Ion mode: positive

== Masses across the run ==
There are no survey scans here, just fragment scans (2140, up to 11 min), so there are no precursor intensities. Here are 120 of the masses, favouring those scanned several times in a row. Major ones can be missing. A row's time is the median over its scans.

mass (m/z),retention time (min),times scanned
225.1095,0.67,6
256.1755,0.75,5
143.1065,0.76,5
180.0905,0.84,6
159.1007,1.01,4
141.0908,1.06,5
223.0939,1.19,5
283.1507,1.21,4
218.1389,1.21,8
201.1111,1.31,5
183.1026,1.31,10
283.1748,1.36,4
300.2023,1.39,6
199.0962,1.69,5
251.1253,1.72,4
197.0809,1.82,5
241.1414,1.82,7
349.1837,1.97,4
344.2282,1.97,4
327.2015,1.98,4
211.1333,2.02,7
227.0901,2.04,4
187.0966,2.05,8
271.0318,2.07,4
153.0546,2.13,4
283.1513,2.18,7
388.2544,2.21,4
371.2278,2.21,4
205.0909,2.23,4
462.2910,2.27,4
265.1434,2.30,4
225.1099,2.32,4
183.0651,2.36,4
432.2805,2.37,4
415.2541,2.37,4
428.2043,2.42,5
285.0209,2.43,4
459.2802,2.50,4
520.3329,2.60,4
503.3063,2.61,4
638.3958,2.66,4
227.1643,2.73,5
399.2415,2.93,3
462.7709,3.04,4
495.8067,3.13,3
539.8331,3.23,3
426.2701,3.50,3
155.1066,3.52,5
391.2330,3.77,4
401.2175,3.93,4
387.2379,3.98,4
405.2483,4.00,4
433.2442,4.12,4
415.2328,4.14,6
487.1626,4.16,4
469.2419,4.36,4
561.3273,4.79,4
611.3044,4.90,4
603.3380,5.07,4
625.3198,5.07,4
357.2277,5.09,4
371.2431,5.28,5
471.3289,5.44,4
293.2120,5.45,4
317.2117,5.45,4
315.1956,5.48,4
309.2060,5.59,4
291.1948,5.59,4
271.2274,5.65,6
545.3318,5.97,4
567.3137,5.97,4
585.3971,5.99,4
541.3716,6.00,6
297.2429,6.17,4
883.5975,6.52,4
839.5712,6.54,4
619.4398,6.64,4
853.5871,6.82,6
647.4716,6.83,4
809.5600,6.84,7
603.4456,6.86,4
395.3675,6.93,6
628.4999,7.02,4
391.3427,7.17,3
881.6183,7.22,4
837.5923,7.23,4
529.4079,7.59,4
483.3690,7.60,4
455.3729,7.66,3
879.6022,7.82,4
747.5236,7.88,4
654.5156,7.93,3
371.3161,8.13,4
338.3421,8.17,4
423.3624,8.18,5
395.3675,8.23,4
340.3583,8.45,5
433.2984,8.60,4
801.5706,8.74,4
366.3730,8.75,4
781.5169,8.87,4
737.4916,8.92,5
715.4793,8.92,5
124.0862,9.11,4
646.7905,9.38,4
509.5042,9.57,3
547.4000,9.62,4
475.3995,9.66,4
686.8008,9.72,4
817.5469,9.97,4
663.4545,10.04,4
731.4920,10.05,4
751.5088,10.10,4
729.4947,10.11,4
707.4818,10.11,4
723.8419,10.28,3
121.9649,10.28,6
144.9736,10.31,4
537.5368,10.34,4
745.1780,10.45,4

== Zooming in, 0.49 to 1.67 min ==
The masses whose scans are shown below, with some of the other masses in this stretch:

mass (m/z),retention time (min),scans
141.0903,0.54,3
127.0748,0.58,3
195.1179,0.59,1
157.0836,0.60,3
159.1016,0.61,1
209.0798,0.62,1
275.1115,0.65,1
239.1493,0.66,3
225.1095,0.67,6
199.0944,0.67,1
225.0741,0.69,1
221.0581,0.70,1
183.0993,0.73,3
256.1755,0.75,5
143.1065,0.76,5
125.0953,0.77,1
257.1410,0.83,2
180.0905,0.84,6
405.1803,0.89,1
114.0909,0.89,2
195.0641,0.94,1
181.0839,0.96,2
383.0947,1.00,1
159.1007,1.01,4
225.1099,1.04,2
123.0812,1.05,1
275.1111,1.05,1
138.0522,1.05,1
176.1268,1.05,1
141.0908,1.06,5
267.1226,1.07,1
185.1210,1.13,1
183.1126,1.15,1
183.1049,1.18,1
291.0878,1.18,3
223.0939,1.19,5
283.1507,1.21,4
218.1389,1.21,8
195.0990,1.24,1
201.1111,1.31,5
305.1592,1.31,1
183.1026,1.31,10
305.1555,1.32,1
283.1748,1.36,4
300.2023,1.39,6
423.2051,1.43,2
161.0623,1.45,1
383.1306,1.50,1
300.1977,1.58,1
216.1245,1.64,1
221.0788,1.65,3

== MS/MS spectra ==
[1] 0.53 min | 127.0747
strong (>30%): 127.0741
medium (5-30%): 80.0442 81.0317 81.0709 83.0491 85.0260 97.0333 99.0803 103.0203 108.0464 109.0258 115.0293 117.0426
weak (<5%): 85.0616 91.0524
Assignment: Ion formula C7H11O2+; adduct and structure open. This scan alone may not settle the call.

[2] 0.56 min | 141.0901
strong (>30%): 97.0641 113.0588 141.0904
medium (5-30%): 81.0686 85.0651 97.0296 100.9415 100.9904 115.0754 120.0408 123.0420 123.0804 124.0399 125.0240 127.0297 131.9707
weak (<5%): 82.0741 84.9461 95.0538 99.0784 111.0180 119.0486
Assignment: Precursor loses H2O to 123.0804, C2H4 to 113.0588. Low-mass fragments fit 123.0804 C8H11O+, 115.0754 C6H11O2+, 85.0651 C5H9O+.

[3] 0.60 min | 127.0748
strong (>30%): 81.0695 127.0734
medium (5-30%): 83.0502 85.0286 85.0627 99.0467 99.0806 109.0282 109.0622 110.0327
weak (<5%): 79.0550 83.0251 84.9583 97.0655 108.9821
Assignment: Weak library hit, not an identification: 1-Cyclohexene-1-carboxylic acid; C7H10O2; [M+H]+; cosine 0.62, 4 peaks. Formula candidates: C7H11O2+, score 0.89. Assuming C7H11O2+: assigned product ions: 99.0806 C6H11O+, 97.0655 C6H9O+, 85.0286 C4H5O2+, 81.0695 C6H9+, 79.0550 C6H7+. Precursor loses CO to 99.0806, C3H6 to 85.0286, CH2O2 to 81.0695.

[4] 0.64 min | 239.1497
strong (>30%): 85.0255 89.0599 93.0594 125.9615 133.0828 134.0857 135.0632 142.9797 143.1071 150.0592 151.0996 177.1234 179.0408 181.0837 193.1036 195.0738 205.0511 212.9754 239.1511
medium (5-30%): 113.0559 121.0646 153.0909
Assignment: Ion formula C10H23O6+; adduct and structure open. This scan alone may not settle the call.

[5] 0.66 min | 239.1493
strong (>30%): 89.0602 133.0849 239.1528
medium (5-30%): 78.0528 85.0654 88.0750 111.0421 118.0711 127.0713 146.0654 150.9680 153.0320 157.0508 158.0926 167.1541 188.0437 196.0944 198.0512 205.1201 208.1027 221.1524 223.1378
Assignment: Likely pentaethylene glycol, OCCOCCOCCOCCOCCO or a close isomer (C10H22O6, [M+H]+). (p = 0.71).
Chance of each structure for C10H22O6 [M+H]+:
  pentaethylene glycol, OCCOCCOCCOCCOCCO (0.43)
  not listed (0.57)
Assigned peaks:
  m/z 85.0654 C5H9O+
  m/z 89.0602 C4H9O2+
  m/z 133.0849 C6H13O3+

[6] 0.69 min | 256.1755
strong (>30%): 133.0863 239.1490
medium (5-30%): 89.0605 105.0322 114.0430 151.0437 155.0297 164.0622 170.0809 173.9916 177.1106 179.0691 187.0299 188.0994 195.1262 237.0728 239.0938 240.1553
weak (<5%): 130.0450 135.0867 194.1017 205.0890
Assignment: Ion formula probably C10H26NO6+. (p = 0.83).
Chance of each structure for C10H22O6 [M+NH4]+:
  pentaethylene glycol, OCCOCCOCCOCCOCCO (0.22)
  not listed (0.78)
Assigned peaks:
  m/z 133.0863 C6H13O3+
  m/z 194.1017 C7H16NO5+
  m/z 239.1490 C10H23O6+ (loss of NH3)

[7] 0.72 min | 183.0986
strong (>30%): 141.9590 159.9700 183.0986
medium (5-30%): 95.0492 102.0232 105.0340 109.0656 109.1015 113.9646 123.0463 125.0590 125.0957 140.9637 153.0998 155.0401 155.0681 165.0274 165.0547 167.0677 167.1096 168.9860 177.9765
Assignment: Reads as inorganic or metal-containing ion. This scan alone may not settle the call. (p = 0.78)

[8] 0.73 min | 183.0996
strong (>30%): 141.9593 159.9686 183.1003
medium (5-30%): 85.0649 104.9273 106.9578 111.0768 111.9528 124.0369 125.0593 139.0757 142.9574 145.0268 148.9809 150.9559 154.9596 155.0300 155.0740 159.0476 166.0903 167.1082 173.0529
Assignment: Reads as inorganic or metal-containing ion. This scan alone may not settle the call. (p = 0.78)

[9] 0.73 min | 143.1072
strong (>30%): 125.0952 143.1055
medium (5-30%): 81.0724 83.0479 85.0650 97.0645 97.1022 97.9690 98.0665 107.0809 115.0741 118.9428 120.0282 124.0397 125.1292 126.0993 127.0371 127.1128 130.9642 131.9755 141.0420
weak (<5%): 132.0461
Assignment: Ion formula probably C8H15O2+.

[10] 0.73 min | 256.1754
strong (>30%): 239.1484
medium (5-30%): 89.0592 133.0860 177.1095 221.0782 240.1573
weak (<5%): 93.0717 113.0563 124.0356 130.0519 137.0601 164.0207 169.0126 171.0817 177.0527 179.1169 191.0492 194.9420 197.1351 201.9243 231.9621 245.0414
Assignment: Ion formula probably C10H26NO6+. This scan alone may not settle the call. (p = 0.81).
Chance of each structure for C10H22O6 [M+NH4]+:
  pentaethylene glycol, OCCOCCOCCOCCOCCO (0.16)
  not listed (0.84)
Assigned peaks:
  m/z 89.0592 C4H9O2+
  m/z 133.0860 C6H13O3+
  m/z 239.1484 C10H23O6+ (loss of NH3)

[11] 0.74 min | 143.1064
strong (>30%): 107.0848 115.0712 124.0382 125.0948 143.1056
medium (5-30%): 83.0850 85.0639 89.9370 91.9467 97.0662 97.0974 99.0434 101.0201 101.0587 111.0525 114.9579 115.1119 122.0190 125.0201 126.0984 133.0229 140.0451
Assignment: Likely formula C8H14O2 ([M+H]+, ion C8H15O2+).

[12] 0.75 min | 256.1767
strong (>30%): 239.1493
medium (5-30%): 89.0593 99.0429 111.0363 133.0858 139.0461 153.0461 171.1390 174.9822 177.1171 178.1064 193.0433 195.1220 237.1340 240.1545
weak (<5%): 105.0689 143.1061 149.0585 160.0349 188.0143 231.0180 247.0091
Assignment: Ion formula probably C11H22N5O2+. (p = 0.56).
Assigned peaks:
  m/z 105.0689 C8H9+
  m/z 143.1061 C8H15O2+
  m/z 239.1493 C11H19N4O2+ (loss of NH3)

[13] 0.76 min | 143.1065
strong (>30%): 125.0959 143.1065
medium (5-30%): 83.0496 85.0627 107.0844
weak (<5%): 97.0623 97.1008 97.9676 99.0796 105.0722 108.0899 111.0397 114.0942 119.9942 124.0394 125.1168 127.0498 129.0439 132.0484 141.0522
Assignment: Likely formula C8H14O2 ([M+H]+, ion C8H15O2+). This scan alone may not settle the call. (p = 0.71).
Chance of each structure for C8H14O2 [M+H]+:
  gamma-Octanolactone, CCCCC1CCC(=O)O1 (0.12)
  4-butyloxolan-2-one, CCCCC1COC(=O)C1 (0.06)
  3,4-diethyloxolan-2-one, CCC1COC(=O)C1CC (0.06)
  not listed (0.76)
Assigned peaks:
  m/z 83.0496 C5H7O+ (loss of C3H8O)
  m/z 97.1008 C7H13+ (loss of CH2O2)
  m/z 99.0796 C6H11O+ (loss of C2H4O)
  m/z 107.0844 C8H11+ (loss of 2 H2O)
  m/z 125.0959 C8H13O+ (loss of H2O)
  m/z 143.1065 C8H15O2+ precursor

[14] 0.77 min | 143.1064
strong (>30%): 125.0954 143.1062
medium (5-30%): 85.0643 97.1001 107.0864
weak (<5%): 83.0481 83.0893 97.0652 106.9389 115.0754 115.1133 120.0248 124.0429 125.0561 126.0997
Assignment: Likely formula C8H14O2 ([M+H]+, ion C8H15O2+). This scan alone may not settle the call. (p = 0.92).
Chance of each structure for C8H14O2 [M+H]+:
  gamma-Octanolactone, CCCCC1CCC(=O)O1 (0.09)
  3,6-Octanedione, CCC(=O)CCC(=O)CC (0.04)
  6-methylheptane-2,5-dione, CC(=O)CCC(=O)C(C)C (0.03)
  3-methylheptane-2,6-dione, CC(=O)CCC(C)C(C)=O (0.03)
  2,5-Octanedione, CCCC(=O)CCC(C)=O (0.03)
  not listed (0.78)
Assigned peaks:
  m/z 83.0481 C5H7O+ (loss of C3H8O)
  m/z 85.0643 C5H9O+ (loss of C3H6O)
  m/z 97.1001 C7H13+ (loss of CH2O2)
  m/z 125.0954 C8H13O+ (loss of H2O)
  m/z 143.1062 C8H15O2+ precursor

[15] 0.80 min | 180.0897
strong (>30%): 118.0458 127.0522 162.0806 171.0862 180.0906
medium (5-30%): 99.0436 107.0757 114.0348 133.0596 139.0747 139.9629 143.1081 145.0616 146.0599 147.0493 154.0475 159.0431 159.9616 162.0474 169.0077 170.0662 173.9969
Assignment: Not annotated.

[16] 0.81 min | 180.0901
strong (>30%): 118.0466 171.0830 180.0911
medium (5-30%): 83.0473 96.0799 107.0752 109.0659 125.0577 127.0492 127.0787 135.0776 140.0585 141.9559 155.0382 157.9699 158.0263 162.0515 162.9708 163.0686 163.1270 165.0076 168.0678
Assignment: Unassigned.

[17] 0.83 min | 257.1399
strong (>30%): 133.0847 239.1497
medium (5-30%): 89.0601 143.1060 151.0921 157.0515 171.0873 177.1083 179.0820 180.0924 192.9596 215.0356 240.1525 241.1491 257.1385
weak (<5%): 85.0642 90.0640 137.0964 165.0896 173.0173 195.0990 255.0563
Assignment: Low-mass fragments fit 89.0601 C4H9O2+.

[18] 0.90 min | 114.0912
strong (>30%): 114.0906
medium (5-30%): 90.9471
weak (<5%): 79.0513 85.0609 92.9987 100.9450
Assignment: Ion formula C6H12NO+; adduct and structure open.

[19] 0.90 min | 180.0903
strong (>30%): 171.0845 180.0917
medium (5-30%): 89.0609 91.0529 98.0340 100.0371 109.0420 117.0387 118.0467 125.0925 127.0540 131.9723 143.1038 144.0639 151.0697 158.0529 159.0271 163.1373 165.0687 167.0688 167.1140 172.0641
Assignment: Unknown.

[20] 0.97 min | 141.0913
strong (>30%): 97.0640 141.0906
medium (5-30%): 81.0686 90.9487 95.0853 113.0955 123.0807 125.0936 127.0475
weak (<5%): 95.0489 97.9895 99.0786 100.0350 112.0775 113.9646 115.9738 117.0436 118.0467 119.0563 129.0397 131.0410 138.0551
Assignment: Ion formula C8H13O2+; adduct and structure open. This scan alone may not settle the call. (p = 0.97).
Assigned peaks:
  m/z 95.0853 C7H11+ (loss of CH2O2)
  m/z 97.0640 C6H9O+ (loss of C2H4O)
  m/z 113.0955 C7H13O+ (loss of CO)
  m/z 123.0807 C8H11O+ (loss of H2O)
  m/z 141.0906 C8H13O2+ precursor

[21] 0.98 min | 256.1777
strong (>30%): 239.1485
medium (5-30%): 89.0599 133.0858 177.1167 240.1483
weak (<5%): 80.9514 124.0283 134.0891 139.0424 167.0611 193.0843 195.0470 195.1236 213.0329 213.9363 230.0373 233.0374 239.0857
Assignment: No annotation.

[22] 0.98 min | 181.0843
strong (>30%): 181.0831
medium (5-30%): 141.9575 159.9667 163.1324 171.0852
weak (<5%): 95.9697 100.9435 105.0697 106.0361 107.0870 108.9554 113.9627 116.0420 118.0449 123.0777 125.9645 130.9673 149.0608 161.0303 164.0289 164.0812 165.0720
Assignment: Ion formula probably C8H14NaO3+. This scan alone may not settle the call.

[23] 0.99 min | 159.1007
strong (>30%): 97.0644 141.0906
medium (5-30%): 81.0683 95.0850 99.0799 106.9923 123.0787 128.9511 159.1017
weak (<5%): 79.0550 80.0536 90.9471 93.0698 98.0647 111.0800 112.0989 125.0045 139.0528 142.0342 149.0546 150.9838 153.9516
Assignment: Likely formula C8H14O3 ([M+H]+, ion C8H15O3+). This scan alone may not settle the call. (p = 0.83).
Assigned peaks:
  m/z 95.0850 C7H11+ (loss of CH2O2 + H2O)
  m/z 97.0644 C6H9O+ (loss of C2H6O2)
  m/z 99.0799 C6H11O+ (loss of C2H4O2)
  m/z 141.0906 C8H13O2+ (loss of H2O)
  m/z 159.1017 C8H15O3+ precursor

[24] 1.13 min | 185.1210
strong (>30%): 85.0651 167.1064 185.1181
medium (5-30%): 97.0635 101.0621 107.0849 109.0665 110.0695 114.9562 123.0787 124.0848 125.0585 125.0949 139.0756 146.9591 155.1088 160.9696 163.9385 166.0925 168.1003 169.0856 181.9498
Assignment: Unknown.

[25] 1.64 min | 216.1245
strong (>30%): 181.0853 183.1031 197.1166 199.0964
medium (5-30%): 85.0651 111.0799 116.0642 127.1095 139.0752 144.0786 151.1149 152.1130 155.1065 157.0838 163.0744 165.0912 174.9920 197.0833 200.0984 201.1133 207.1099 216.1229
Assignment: Low-mass fragments fit 155.1065 C9H15O2+, 85.0651 C5H9O+.

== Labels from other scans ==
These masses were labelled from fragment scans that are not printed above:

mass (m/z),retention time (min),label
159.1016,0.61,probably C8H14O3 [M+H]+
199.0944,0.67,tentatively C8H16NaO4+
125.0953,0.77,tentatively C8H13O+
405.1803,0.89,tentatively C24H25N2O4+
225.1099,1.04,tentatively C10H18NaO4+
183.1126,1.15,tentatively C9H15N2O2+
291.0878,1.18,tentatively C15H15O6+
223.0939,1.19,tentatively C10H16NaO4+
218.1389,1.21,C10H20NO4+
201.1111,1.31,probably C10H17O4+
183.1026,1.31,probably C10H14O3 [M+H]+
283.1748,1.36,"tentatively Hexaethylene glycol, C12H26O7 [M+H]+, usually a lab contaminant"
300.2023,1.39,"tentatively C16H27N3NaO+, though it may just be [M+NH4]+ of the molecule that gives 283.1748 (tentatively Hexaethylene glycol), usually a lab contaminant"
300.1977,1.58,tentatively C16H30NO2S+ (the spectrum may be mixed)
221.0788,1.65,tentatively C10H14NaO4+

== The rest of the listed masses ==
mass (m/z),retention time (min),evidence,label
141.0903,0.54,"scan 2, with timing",probably [M+H-H2O]+ of the molecule that gives 159.1016 (C8H14O3)
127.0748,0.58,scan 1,probably C7H11O2+
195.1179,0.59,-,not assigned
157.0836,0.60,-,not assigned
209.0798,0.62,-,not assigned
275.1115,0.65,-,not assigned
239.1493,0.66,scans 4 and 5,"likely pentaethylene glycol or an isomer, C10H22O6 [M+H]+, usually a lab contaminant"
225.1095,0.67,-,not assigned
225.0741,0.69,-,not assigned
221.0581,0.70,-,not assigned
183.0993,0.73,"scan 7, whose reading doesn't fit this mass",not assigned
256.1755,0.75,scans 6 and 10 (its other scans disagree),tentatively C10H26NO6+
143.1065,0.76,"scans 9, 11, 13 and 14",probably C8H14O2 [M+H]+
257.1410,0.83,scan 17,not assigned
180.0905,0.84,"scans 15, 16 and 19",not assigned
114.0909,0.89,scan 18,probably C6H12NO+
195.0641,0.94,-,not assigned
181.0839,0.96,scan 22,tentatively C8H14NaO3+
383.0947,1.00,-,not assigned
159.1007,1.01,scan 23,probably C8H14O3 [M+H]+
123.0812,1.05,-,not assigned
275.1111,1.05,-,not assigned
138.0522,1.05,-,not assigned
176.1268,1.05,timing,probably [M+NH4]+ of the molecule that gives 159.1007 (C8H14O3)
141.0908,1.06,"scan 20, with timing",probably [M+H-H2O]+ of the molecule that gives 159.1007 (C8H14O3)
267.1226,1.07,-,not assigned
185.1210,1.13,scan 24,not assigned
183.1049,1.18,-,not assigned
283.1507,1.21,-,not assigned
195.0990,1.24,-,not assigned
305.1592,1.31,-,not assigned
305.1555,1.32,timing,"probably [M+Na]+ of the molecule that gives 283.1748 (tentatively Hexaethylene glycol), usually a lab contaminant"
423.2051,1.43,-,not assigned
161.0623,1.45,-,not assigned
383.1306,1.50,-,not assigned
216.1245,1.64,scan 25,not assigned

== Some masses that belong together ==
- At 0.61 min, 2 masses probably come from one molecule, C8H14O3: 159.1016 [M+H]+ and 141.0903 [M+H-H2O]+.
- At 1.01 min, 3 masses probably come from one molecule, C8H14O3: 159.1007 [M+H]+, 176.1268 [M+NH4]+ and 141.0908 [M+H-H2O]+.
- At 1.36 min, 2 masses probably come from one molecule, tentatively Hexaethylene glycol (C12H26O7), usually a lab contaminant: 283.1748 [M+H]+ and 305.1555 [M+Na]+.